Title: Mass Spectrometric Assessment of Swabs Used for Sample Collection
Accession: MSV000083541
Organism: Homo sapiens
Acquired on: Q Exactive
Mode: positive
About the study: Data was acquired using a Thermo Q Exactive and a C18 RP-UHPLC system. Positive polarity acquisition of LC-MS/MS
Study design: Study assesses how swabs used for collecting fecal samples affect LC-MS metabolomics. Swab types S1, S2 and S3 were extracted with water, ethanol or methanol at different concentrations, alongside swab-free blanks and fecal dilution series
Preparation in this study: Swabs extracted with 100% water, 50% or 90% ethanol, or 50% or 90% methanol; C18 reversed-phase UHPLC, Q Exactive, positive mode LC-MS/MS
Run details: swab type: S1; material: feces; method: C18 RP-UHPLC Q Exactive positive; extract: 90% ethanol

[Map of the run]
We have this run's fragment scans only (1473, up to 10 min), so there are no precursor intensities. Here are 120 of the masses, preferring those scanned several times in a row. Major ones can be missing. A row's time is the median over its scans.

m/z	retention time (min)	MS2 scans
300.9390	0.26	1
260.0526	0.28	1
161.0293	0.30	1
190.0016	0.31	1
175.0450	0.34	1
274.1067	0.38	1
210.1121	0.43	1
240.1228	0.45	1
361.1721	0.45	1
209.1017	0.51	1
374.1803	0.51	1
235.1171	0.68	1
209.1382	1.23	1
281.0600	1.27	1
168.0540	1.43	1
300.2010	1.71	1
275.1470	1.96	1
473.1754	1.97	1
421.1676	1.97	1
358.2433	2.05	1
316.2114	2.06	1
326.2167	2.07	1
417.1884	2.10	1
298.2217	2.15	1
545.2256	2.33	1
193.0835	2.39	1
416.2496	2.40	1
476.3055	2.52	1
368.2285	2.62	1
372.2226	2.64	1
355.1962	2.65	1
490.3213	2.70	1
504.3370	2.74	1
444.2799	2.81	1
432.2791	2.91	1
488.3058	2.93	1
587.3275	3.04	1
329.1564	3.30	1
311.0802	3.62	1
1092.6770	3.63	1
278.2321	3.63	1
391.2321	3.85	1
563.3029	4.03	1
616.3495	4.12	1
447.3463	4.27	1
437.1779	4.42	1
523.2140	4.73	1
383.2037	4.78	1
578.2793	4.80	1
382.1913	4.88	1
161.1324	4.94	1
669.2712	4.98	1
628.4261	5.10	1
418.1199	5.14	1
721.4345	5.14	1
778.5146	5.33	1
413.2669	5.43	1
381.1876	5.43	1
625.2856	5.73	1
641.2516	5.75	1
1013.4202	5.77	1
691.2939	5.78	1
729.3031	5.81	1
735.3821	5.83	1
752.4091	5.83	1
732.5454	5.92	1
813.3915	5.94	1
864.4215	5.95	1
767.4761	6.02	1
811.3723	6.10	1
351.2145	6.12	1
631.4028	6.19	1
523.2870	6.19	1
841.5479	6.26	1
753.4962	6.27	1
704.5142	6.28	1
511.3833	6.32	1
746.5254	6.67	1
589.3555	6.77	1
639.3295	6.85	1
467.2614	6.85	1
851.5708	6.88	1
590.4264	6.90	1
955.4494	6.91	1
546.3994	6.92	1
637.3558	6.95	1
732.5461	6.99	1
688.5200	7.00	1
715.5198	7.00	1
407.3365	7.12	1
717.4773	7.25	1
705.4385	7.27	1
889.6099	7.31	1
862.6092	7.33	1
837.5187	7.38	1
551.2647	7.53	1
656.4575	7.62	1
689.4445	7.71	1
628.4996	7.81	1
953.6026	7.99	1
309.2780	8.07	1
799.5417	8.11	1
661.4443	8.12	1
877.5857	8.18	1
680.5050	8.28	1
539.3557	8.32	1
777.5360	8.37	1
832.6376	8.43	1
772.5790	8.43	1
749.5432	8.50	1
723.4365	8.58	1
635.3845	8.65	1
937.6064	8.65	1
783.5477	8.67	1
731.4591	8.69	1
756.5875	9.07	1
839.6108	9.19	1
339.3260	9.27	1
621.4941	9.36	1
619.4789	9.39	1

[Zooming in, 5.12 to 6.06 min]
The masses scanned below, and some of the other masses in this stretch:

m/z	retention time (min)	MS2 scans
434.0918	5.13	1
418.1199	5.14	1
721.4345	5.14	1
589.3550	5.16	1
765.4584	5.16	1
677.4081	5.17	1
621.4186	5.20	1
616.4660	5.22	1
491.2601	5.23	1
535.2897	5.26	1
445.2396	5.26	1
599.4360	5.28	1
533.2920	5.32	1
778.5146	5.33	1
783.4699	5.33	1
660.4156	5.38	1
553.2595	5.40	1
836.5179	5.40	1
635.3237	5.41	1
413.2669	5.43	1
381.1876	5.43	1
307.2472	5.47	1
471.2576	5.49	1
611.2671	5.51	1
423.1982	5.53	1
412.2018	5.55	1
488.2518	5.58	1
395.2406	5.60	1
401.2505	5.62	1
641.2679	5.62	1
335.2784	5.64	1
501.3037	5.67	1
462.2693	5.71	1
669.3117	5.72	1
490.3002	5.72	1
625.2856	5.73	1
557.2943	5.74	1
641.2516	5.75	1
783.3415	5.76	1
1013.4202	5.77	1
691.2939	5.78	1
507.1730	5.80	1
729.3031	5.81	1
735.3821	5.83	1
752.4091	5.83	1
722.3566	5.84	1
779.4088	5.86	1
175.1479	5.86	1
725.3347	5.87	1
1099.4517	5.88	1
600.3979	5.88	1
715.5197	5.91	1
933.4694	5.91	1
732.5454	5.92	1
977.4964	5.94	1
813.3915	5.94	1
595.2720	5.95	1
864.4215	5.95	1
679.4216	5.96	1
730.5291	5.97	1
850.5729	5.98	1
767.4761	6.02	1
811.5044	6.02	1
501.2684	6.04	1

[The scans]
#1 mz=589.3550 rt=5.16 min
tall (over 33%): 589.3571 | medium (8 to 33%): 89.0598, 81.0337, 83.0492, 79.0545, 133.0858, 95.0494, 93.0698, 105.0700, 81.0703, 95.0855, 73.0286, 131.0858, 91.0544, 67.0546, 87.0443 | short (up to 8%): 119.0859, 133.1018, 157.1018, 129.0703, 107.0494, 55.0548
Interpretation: Tentative composition C28H54NaO11+. Another ion of the same compound would help confirm this. Confidence 0.80.
Peak assignments: 55.0548 C4H7+; 67.0546 C5H7+; 73.0286 C3H5O2+; 79.0545 C6H7+; 81.0337 C5H5O+; 81.0703 C6H9+; 83.0492 C5H7O+; 87.0443 C4H7O2+; 89.0598 C4H9O2+; 91.0544 C7H7+; 93.0698 C7H9+; 95.0494 C6H7O+; 95.0855 C7H11+; 105.0700 C8H9+; 107.0494 C7H7O+; 119.0859 C9H11+; 129.0703 C10H9+; 131.0858 C10H11+; 157.1018 C12H13+; 589.3571 C28H54NaO11+ precursor

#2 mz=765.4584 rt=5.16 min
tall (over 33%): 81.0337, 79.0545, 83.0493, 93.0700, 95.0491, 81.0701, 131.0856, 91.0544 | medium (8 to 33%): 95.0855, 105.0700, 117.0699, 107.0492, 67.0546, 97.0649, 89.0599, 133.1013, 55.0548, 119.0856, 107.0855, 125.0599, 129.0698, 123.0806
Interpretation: Small ions: 131.0856 C10H11+, 129.0698 C10H9+, 125.0599 C7H9O2+, 123.0806 C8H11O+, 119.0856 C9H11+, 117.0699 C9H9+, 107.0855 C8H11+, 107.0492 C7H7O+, 105.0700 C8H9+, 97.0649 C6H9O+, 95.0855 C7H11+, 95.0491 C6H7O+, 93.0700 C7H9+, 91.0544 C7H7+, 89.0599 C4H9O2+, 83.0493 C5H7O+, 81.0701 C6H9+, 81.0337 C5H5O+, 79.0545 C6H7+, 67.0546 C5H7+, 55.0548 C4H7+.

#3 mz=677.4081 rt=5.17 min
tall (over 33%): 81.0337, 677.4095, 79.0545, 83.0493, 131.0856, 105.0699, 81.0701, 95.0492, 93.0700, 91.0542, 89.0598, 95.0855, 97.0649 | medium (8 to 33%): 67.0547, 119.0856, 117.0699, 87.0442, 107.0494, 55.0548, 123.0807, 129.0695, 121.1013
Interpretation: Tentative composition C32H62NaO13+. Another ion of the same compound would help confirm this. Confidence 0.76.
Peak assignments: 55.0548 C4H7+; 67.0547 C5H7+; 79.0545 C6H7+; 81.0337 C5H5O+; 81.0701 C6H9+; 83.0493 C5H7O+; 87.0442 C4H7O2+; 89.0598 C4H9O2+; 91.0542 C7H7+; 93.0700 C7H9+; 95.0492 C6H7O+; 95.0855 C7H11+; 97.0649 C6H9O+; 105.0699 C8H9+; 107.0494 C7H7O+; 117.0699 C9H9+; 119.0856 C9H11+; 121.1013 C9H13+; 123.0807 C8H11O+; 129.0695 C10H9+; 131.0856 C10H11+; 677.4095 C32H62NaO13+ precursor

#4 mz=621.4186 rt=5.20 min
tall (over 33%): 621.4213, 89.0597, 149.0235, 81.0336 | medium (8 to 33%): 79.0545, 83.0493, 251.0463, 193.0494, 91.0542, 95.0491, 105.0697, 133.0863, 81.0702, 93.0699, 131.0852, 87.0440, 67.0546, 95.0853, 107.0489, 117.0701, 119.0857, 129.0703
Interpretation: Likely formula C30H62O11 ([M+Na]+, ion C30H62NaO11+). Confidence 0.83. Likely class: Organooxygen compounds. Another ion of the same compound would help confirm this.
Peak assignments: 67.0546 C5H7+; 79.0545 C6H7+; 81.0336 C5H5O+; 81.0702 C6H9+; 83.0493 C5H7O+; 87.0440 C4H7O2+; 89.0597 C4H9O2+; 91.0542 C7H7+; 93.0699 C7H9+; 95.0491 C6H7O+; 95.0853 C7H11+; 105.0697 C8H9+; 107.0489 C7H7O+; 117.0701 C9H9+; 119.0857 C9H11+; 129.0703 C10H9+; 131.0852 C10H11+; 149.0235 C8H5O3+; 193.0494 C10H9O4+; 621.4213 C30H62NaO11+ precursor

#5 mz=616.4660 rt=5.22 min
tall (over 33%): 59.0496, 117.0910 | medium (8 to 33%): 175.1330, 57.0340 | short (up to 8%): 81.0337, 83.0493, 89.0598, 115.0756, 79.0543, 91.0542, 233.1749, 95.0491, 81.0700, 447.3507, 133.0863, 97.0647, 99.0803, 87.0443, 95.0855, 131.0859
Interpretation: [M+NH4]+ of C30H62O11, probably PPG (10), CC(O)COC(C)COC(C)COC(C)COC(C)COC(C)COC(C)COC(C)COC(C)COC(C)CO. Confidence 0.78. Likely class: Organooxygen compounds.
Chance of each structure for C30H62O11 [M+NH4]+: 0.78 PPG (10), CC(O)COC(C)COC(C)COC(C)COC(C)COC(C)COC(C)COC(C)COC(C)COC(C)CO; 0.06 CC(O)COC(C)COC(C)COC(C)COC(C)COCC(C)OCC(C)OCC(C)OCC(C)OCC(C)O; 0.16 something else
Peak assignments: 57.0340 C3H5O+; 59.0496 C3H7O+; 79.0543 C6H7+; 81.0337 C5H5O+; 81.0700 C6H9+; 83.0493 C5H7O+; 89.0598 C4H9O2+; 91.0542 C7H7+; 95.0491 C6H7O+; 115.0756 C6H11O2+; 117.0910 C6H13O2+; 175.1330 C9H19O3+; 233.1749 C12H25O4+

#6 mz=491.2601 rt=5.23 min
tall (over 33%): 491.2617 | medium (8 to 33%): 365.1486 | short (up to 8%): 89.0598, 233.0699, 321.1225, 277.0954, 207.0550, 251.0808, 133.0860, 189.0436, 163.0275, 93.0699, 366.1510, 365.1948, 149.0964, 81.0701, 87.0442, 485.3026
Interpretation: Small ions: 89.0598 C4H9O2+.

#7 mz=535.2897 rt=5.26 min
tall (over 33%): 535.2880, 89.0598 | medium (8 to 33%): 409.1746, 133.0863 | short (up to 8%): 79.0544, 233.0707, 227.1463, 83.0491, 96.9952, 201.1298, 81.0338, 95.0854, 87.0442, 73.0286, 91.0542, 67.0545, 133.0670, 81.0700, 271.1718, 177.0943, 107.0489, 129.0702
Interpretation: Tentative composition C24H46NaO11+. What was isolated is the M+2 isotope of that ion. Confidence 0.65.

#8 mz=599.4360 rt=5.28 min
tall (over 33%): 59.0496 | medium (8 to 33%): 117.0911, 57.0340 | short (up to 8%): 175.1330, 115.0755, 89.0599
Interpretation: Elutes with scan 4, and together they fit one molecule, C30H62O11, as [M+Na]+ there and [M+H]+ here. [M+H]+, C30H62O11, CC(O)COC(C)COC(C)COC(C)COC(C)COC(C)COC(C)COC(C)COC(C)COC(C)CO, PPG (10) [level 2]. Class: Organic oxygen compounds / Organooxygen compounds.
Peak assignments: 57.0340 C3H5O+; 59.0496 C3H7O+; 115.0755 C6H11O2+; 117.0911 C6H13O2+; 175.1330 C9H19O3+

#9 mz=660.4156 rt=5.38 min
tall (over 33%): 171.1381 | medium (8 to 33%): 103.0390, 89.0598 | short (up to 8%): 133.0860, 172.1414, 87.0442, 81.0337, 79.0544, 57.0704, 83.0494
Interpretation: [M+NH4]+ of C30H58O14; best candidate, uncertain: CCCCCCCC(=O)OCCOCCOCCOCCOCCOCCOCCOCCOCCOCCOCC(=O)O. Confidence 0.69. Likely class: Carboxylic acids and derivatives.
Chance of each structure for C30H58O14 [M+NH4]+: 0.69 CCCCCCCC(=O)OCCOCCOCCOCCOCCOCCOCCOCCOCCOCCOCC(=O)O; 0.31 something else
Peak assignments: 79.0544 C6H7+; 81.0337 C5H5O+; 87.0442 C4H7O2+; 89.0598 C4H9O2+; 103.0390 C4H7O3+; 171.1381 C10H19O2+

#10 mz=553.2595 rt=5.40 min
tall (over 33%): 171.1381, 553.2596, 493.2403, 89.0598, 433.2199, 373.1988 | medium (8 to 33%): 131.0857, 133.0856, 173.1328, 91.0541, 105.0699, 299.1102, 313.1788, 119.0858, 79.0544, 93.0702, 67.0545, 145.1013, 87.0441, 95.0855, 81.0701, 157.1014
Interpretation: Likely formula C26H42O11 ([M+Na]+, ion C26H42NaO11+). This scan alone may not settle the call. Confidence 0.76.
Peak assignments: 67.0545 C5H7+; 79.0544 C6H7+; 81.0701 C6H9+; 87.0441 C4H7O2+; 89.0598 C4H9O2+; 91.0541 C7H7+; 93.0702 C7H9+; 95.0855 C7H11+; 105.0699 C8H9+; 119.0858 C9H11+; 131.0857 C10H11+; 145.1013 C11H13+; 157.1014 C12H13+; 171.1381 C10H19O2+; 173.1328 C13H17+; 299.1102 C12H20NaO7+; 313.1788 C18H26NaO3+; 373.1988 C20H30NaO5+; 433.2199 C22H34NaO7+; 493.2403 C24H38NaO9+ (loss of C2H4O2); 553.2596 C26H42NaO11+ precursor

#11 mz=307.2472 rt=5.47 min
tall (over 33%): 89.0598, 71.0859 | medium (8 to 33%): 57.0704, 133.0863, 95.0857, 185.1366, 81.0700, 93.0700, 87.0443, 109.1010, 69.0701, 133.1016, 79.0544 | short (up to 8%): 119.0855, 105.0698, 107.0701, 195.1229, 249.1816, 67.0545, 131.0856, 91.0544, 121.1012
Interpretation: [M+H]+ of C16H34O5; a weak lead is CCCCCCCCOCCOCCOCCOCCO or something close to it. Confidence 0.50.
Chance of each structure for C16H34O5 [M+H]+: 0.42 CCCCCCCCOCCOCCOCCOCCO; 0.58 something else
Peak assignments: 57.0704 C4H9+; 67.0545 C5H7+; 69.0701 C5H9+; 71.0859 C5H11+; 79.0544 C6H7+; 81.0700 C6H9+; 87.0443 C4H7O2+; 89.0598 C4H9O2+; 91.0544 C7H7+; 93.0700 C7H9+; 95.0857 C7H11+; 105.0698 C8H9+; 107.0701 C4H11O3+; 109.1010 C8H13+; 119.0855 C9H11+; 121.1012 C9H13+; 131.0856 C10H11+; 195.1229 C8H19O5+

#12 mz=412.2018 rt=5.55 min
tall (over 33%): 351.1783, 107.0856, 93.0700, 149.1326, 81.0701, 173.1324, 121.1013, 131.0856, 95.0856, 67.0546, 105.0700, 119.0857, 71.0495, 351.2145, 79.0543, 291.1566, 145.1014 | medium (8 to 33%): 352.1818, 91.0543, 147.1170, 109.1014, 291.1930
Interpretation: Tentative composition C19H32NaO8+. What was isolated is the M+1 isotope of that ion. Confidence 0.71.

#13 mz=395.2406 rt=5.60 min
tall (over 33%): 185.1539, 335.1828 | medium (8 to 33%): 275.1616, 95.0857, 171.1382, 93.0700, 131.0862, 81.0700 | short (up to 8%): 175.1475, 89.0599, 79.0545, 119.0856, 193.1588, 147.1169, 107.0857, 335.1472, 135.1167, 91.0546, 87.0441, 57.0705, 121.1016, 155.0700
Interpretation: Small ions: 171.1382 C10H19O2+, 147.1169 C11H15+, 135.1167 C10H15+, 131.0862 C10H11+, 121.1016 C9H13+, 119.0856 C9H11+, 107.0857 C8H11+, 95.0857 C7H11+, 93.0700 C7H9+, 91.0546 C7H7+, 89.0599 C4H9O2+, 87.0441 C4H7O2+, 81.0700 C6H9+, 79.0545 C6H7+, 57.0705 C4H9+.

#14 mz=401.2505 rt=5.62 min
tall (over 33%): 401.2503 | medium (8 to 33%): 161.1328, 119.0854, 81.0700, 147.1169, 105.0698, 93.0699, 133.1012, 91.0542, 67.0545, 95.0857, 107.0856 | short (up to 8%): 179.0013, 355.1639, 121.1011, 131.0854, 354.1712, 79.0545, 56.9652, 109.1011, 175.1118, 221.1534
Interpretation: Candidate ion formulas, none certain: C25H37O2S+ 0.70. If C25H37O2S+: peaks explained: 221.1534 C14H21O2+, 175.1118 C12H15O+, 161.1328 C12H17+, 147.1169 C11H15+, 131.0854 C10H11+, 121.1011 C9H13+, 119.0854 C9H11+, 109.1011 C8H13+, 107.0856 C8H11+, 105.0698 C8H9+, 95.0857 C7H11+, 93.0699 C7H9+, 91.0542 C7H7+, 81.0700 C6H9+, 79.0545 C6H7+, 67.0545 C5H7+.

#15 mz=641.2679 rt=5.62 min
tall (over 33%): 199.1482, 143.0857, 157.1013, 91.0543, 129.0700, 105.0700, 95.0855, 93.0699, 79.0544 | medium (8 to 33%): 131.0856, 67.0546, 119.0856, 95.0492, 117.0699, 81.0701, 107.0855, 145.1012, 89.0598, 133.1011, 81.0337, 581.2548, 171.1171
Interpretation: Small ions: 171.1171 C13H15+, 157.1013 C12H13+, 145.1012 C11H13+, 143.0857 C11H11+, 131.0856 C10H11+, 129.0700 C10H9+, 119.0856 C9H11+, 117.0699 C9H9+, 107.0855 C8H11+, 105.0700 C8H9+, 95.0855 C7H11+, 95.0492 C6H7O+, 93.0699 C7H9+, 91.0543 C7H7+, 89.0598 C4H9O2+, 81.0701 C6H9+, 81.0337 C5H5O+, 79.0544 C6H7+, 67.0546 C5H7+.

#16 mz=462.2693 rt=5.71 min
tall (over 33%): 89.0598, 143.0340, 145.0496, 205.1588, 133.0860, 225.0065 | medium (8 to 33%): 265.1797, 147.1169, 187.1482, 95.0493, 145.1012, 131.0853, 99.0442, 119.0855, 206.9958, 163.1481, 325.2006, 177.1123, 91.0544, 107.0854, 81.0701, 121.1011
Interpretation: Tentative composition C22H40NO9+. Confidence 0.60.
Peak assignments: 81.0701 C6H9+; 89.0598 C4H9O2+; 91.0544 C7H7+; 95.0493 C6H7O+; 99.0442 C5H7O2+; 107.0854 C8H11+; 119.0855 C9H11+; 121.1011 C9H13+; 131.0853 C10H11+; 143.0340 C6H7O4+; 145.0496 C6H9O4+; 145.1012 C11H13+; 147.1169 C11H15+; 163.1481 C12H19+; 187.1482 C14H19+; 205.1588 C14H21O+; 265.1797 C16H25O3+; 325.2006 C18H29O5+

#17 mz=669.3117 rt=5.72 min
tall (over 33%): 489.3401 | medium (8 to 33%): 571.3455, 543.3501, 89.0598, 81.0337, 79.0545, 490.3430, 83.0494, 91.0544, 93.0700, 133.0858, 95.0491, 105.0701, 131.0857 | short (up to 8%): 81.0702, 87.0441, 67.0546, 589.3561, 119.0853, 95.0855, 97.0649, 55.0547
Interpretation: Likely formula C28H54O14S ([M+Na]+, ion C28H54NaO14S+). Another ion of the same compound would help confirm this. Confidence 0.83.
Peak assignments: 55.0547 C4H7+; 67.0546 C5H7+; 79.0545 C6H7+; 81.0337 C5H5O+; 81.0702 C6H9+; 83.0494 C5H7O+; 87.0441 C4H7O2+; 89.0598 C4H9O2+; 91.0544 C7H7+; 93.0700 C7H9+; 95.0491 C6H7O+; 95.0855 C7H11+; 97.0649 C6H9O+; 105.0701 C8H9+; 119.0853 C9H11+; 131.0857 C10H11+; 489.3401 C24H50NaO8+; 543.3501 C27H52NaO9+; 571.3455 C28H52NaO10+ (loss of H2O4S); 589.3561 C28H54NaO11+ (loss of SO3)

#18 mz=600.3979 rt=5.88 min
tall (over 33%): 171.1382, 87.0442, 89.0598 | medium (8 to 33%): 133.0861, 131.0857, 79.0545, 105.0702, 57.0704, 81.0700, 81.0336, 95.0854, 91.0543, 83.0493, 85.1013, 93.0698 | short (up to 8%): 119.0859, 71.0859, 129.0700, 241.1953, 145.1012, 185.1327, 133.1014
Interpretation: Likely formula C28H54O12 ([M+NH4]+, ion C28H58NO12+). Confidence 0.90.
Chance of each structure for C28H54O12 [M+NH4]+: 0.10 CCCCCCCC(=O)OCCOCCOCCOCCOCCOCCOCCOCCOCCOC(C)=O; 0.09 CCCCCCCC(=O)OCCOCCOCCOCCOCCOCCOCCOCCOCCC(=O)OC; 0.05 CCCCC(CC)C(=O)OCCOCCOCCOCCOCCOCCOCCOCCOCCOC(C)=O; 0.76 something else
Peak assignments: 57.0704 C4H9+; 71.0859 C5H11+; 79.0545 C6H7+; 81.0336 C5H5O+; 81.0700 C6H9+; 83.0493 C5H7O+; 85.1013 C6H13+; 87.0442 C4H7O2+; 89.0598 C4H9O2+; 91.0543 C7H7+; 93.0698 C7H9+; 95.0854 C7H11+; 105.0702 C8H9+; 119.0859 C9H11+; 129.0700 C10H9+; 131.0857 C10H11+; 145.1012 C11H13+; 171.1382 C10H19O2+; 185.1327 C14H17+; 241.1953 C18H25+

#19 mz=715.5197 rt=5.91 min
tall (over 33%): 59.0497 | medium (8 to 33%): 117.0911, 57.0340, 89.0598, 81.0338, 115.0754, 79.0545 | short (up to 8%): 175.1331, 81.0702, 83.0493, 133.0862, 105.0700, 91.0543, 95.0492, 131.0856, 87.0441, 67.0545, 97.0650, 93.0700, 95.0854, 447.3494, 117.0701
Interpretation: [M+H]+ of C36H74O13; best candidate, uncertain: PPG (12), CC(O)COC(C)COC(C)COC(C)COC(C)COC(C)COC(C)COC(C)COC(C)COC(C)COC(C)COC(C)CO. This scan alone may not settle the call. Confidence 0.50.
Chance of each structure for C36H74O13 [M+H]+: 0.50 PPG (12), CC(O)COC(C)COC(C)COC(C)COC(C)COC(C)COC(C)COC(C)COC(C)COC(C)COC(C)COC(C)CO; 0.50 something else
Peak assignments: 57.0340 C3H5O+; 59.0497 C3H7O+; 67.0545 C5H7+; 79.0545 C6H7+; 81.0338 C5H5O+; 81.0702 C6H9+; 83.0493 C5H7O+; 87.0441 C4H7O2+; 89.0598 C4H9O2+; 91.0543 C7H7+; 93.0700 C7H9+; 95.0492 C6H7O+; 95.0854 C7H11+; 97.0650 C6H9O+; 105.0700 C8H9+; 115.0754 C6H11O2+; 117.0911 C6H13O2+; 131.0856 C10H11+; 175.1331 C9H19O3+

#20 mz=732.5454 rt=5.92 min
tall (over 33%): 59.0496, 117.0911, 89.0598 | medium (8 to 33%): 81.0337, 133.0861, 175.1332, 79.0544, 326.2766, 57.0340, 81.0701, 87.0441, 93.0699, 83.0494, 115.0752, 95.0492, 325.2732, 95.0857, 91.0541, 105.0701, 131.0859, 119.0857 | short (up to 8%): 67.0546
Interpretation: Appears at about the same time as scan 19, and together they fit one molecule, C36H74O13, as [M+H]+ there and [M+NH4]+ here. [M+NH4]+ of C36H74O13, probably PPG (12), CC(O)COC(C)COC(C)COC(C)COC(C)COC(C)COC(C)COC(C)COC(C)COC(C)COC(C)COC(C)CO. Confidence 0.83. Likely class: Organooxygen compounds.
Chance of each structure for C36H74O13 [M+NH4]+: 0.83 PPG (12), CC(O)COC(C)COC(C)COC(C)COC(C)COC(C)COC(C)COC(C)COC(C)COC(C)COC(C)COC(C)CO; 0.17 something else
Peak assignments: 57.0340 C3H5O+; 59.0496 C3H7O+; 67.0546 C5H7+; 79.0544 C6H7+; 81.0337 C5H5O+; 81.0701 C6H9+; 83.0494 C5H7O+; 87.0441 C4H7O2+; 89.0598 C4H9O2+; 91.0541 C7H7+; 93.0699 C7H9+; 95.0492 C6H7O+; 95.0857 C7H11+; 105.0701 C8H9+; 115.0752 C6H11O2+; 117.0911 C6H13O2+; 119.0857 C9H11+; 131.0859 C10H11+; 175.1332 C9H19O3+; 325.2732 C20H37O3+

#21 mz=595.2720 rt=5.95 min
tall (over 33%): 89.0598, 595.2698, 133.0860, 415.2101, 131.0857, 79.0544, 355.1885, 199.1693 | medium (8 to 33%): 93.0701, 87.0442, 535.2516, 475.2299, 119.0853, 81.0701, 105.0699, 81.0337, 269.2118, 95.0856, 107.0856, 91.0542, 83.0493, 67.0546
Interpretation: Precursor loses C2H4O2 to 535.2516, C6H12O6 to 415.2101. Small ions: 131.0857 C10H11+, 119.0853 C9H11+, 107.0856 C8H11+, 105.0699 C8H9+, 95.0856 C7H11+, 93.0701 C7H9+, 91.0542 C7H7+, 89.0598 C4H9O2+, 87.0442 C4H7O2+, 83.0493 C5H7O+, 81.0701 C6H9+, 81.0337 C5H5O+, 79.0544 C6H7+, 67.0546 C5H7+. Candidate ion formulas, none certain: C28H44NaO12+ 0.28.

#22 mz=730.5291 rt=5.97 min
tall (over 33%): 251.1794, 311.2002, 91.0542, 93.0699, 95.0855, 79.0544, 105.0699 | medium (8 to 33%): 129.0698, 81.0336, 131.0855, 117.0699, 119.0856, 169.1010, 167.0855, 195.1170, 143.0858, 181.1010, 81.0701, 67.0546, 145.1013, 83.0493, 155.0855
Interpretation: Small ions: 169.1010 C13H13+, 155.0855 C12H11+, 145.1013 C11H13+, 143.0858 C11H11+, 131.0855 C10H11+, 129.0698 C10H9+, 119.0856 C9H11+, 117.0699 C9H9+, 105.0699 C8H9+, 95.0855 C7H11+, 93.0699 C7H9+, 91.0542 C7H7+, 83.0493 C5H7O+, 81.0701 C6H9+, 81.0336 C5H5O+, 79.0544 C6H7+, 67.0546 C5H7+. Candidate ion formulas, none certain: C40H76NO8S+ 0.24.

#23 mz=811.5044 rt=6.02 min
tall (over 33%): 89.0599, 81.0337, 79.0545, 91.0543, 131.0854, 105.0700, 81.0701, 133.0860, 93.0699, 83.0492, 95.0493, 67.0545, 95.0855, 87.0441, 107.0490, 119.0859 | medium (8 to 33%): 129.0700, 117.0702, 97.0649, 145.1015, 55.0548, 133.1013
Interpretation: [M+Na]+ of C38H76O16; best candidate, uncertain: CCCCCCCCCC(=O)OCCOCCOCCOCCOCCOCCOCCOCCOCCOCCOCCOCCOCCOCCO. Another ion of the same compound would help confirm this. Confidence 0.57.
Peak assignments: 55.0548 C4H7+; 67.0545 C5H7+; 79.0545 C6H7+; 81.0337 C5H5O+; 81.0701 C6H9+; 83.0492 C5H7O+; 87.0441 C4H7O2+; 89.0599 C4H9O2+; 91.0543 C7H7+; 93.0699 C7H9+; 95.0493 C6H7O+; 95.0855 C7H11+; 97.0649 C6H9O+; 105.0700 C8H9+; 107.0490 C7H7O+; 117.0702 C9H9+; 119.0859 C9H11+; 129.0700 C10H9+; 131.0854 C10H11+; 145.1015 C11H13+

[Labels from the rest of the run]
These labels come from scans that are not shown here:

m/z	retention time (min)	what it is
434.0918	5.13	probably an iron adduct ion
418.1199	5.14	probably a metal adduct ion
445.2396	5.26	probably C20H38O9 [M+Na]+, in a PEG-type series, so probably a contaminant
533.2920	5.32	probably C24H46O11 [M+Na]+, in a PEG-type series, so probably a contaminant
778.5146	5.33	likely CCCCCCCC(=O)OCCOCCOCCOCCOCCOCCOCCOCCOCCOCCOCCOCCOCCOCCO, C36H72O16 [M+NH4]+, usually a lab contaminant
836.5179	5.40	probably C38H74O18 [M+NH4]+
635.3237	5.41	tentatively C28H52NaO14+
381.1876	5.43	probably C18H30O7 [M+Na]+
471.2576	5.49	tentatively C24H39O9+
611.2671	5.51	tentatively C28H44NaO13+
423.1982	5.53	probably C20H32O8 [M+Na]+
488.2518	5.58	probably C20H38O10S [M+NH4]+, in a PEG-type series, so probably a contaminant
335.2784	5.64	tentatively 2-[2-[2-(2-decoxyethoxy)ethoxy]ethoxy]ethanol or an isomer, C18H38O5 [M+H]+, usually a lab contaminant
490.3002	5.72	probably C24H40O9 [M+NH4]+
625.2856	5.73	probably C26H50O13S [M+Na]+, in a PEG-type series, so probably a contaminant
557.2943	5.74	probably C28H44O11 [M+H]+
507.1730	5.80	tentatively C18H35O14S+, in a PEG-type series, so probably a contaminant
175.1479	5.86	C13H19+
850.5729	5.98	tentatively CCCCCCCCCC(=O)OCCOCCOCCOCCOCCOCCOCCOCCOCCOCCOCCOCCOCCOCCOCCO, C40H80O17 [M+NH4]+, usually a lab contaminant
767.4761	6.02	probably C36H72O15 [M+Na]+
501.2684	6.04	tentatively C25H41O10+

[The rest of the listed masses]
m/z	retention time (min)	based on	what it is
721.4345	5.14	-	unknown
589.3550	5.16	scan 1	tentatively C28H54NaO11+
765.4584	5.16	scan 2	unknown
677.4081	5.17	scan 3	tentatively C32H62NaO13+
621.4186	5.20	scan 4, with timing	probably [M+Na]+ of the molecule that gives 599.4360 (putatively PPG (10)), usually a lab contaminant
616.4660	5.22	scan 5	likely PPG (10), C30H62O11 [M+NH4]+, usually a lab contaminant
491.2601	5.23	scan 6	unknown
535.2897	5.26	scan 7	perhaps an isotope peak of C24H46NaO11+
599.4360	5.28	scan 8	putatively PPG (10), C30H62O11 [M+H]+, usually a lab contaminant
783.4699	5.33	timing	probably [M+Na]+ of the molecule that gives 778.5146 (C36H72O16), usually a lab contaminant
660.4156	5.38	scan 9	tentatively CCCCCCCC(=O)OCCOCCOCCOCCOCCOCCOCCOCCOCCOCCOCC(=O)O, C30H58O14 [M+NH4]+, usually a lab contaminant
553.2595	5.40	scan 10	probably C26H42O11 [M+Na]+
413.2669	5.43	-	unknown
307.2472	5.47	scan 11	tentatively CCCCCCCCOCCOCCOCCOCCO or an isomer, C16H34O5 [M+H]+, usually a lab contaminant
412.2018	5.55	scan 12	perhaps an isotope peak of C19H32NaO8+
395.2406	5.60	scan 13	unknown
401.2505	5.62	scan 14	unknown
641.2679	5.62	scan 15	unknown
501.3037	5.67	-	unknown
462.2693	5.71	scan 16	tentatively C22H40NO9+
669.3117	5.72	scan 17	probably C28H54O14S [M+Na]+, in a PEG-type series, so probably a contaminant
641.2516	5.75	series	likely a PEG-type polymer or detergent, in a series with steps of C2H4O
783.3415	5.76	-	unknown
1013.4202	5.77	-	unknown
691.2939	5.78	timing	probably [M+2Na-H]+ of the molecule that gives 669.3117 (C28H54O14S), in a PEG-type series, so probably a contaminant
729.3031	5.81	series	likely a PEG-type polymer or detergent, in a series with steps of C2H4O
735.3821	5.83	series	likely a PEG-type polymer or detergent, in a series with steps of C2H4O
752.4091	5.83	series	likely a PEG-type polymer or detergent, in a series with steps of C2H4O
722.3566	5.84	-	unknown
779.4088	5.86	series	likely a PEG-type polymer or detergent, in a series with steps of C2H4O
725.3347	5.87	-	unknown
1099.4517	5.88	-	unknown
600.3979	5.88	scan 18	probably C28H54O12 [M+NH4]+
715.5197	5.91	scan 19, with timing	probably [M+H]+ of the molecule that gives 732.5454 (likely PPG (12)), usually a lab contaminant
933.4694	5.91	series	likely a PEG-type polymer or detergent, in a series with steps of C2H4O
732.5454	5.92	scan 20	likely PPG (12), C36H74O13 [M+NH4]+, usually a lab contaminant
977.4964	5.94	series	likely a PEG-type polymer or detergent, in a series with steps of C2H4O
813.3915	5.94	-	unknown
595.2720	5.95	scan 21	unknown
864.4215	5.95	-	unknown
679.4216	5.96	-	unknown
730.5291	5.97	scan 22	unknown
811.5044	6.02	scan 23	tentatively CCCCCCCCCC(=O)OCCOCCOCCOCCOCCOCCOCCOCCOCCOCCOCCOCCOCCOCCO, C38H76O16 [M+Na]+, usually a lab contaminant

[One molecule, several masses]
- At 5.28 min, 2 masses probably come from one molecule, putatively PPG (10) (C30H62O11), usually a lab contaminant: 599.4360 [M+H]+ and 621.4186 [M+Na]+.
- At 5.33 min, 2 masses probably come from one molecule, likely CCCCCCCC(=O)OCCOCCOCCOCCOCCOCCOCCOCCOCCOCCOCCOCCOCCOCCO (C36H72O16), usually a lab contaminant: 778.5146 [M+NH4]+ and 783.4699 [M+Na]+.
- At 5.72 min, 2 masses probably come from one molecule, C28H54O14S, in a PEG-type series, so probably a contaminant: 669.3117 [M+Na]+ and 691.2939 [M+2Na-H]+.
- At 5.92 min, 2 masses probably come from one molecule, likely PPG (12) (C36H74O13), usually a lab contaminant: 732.5454 [M+NH4]+ and 715.5197 [M+H]+.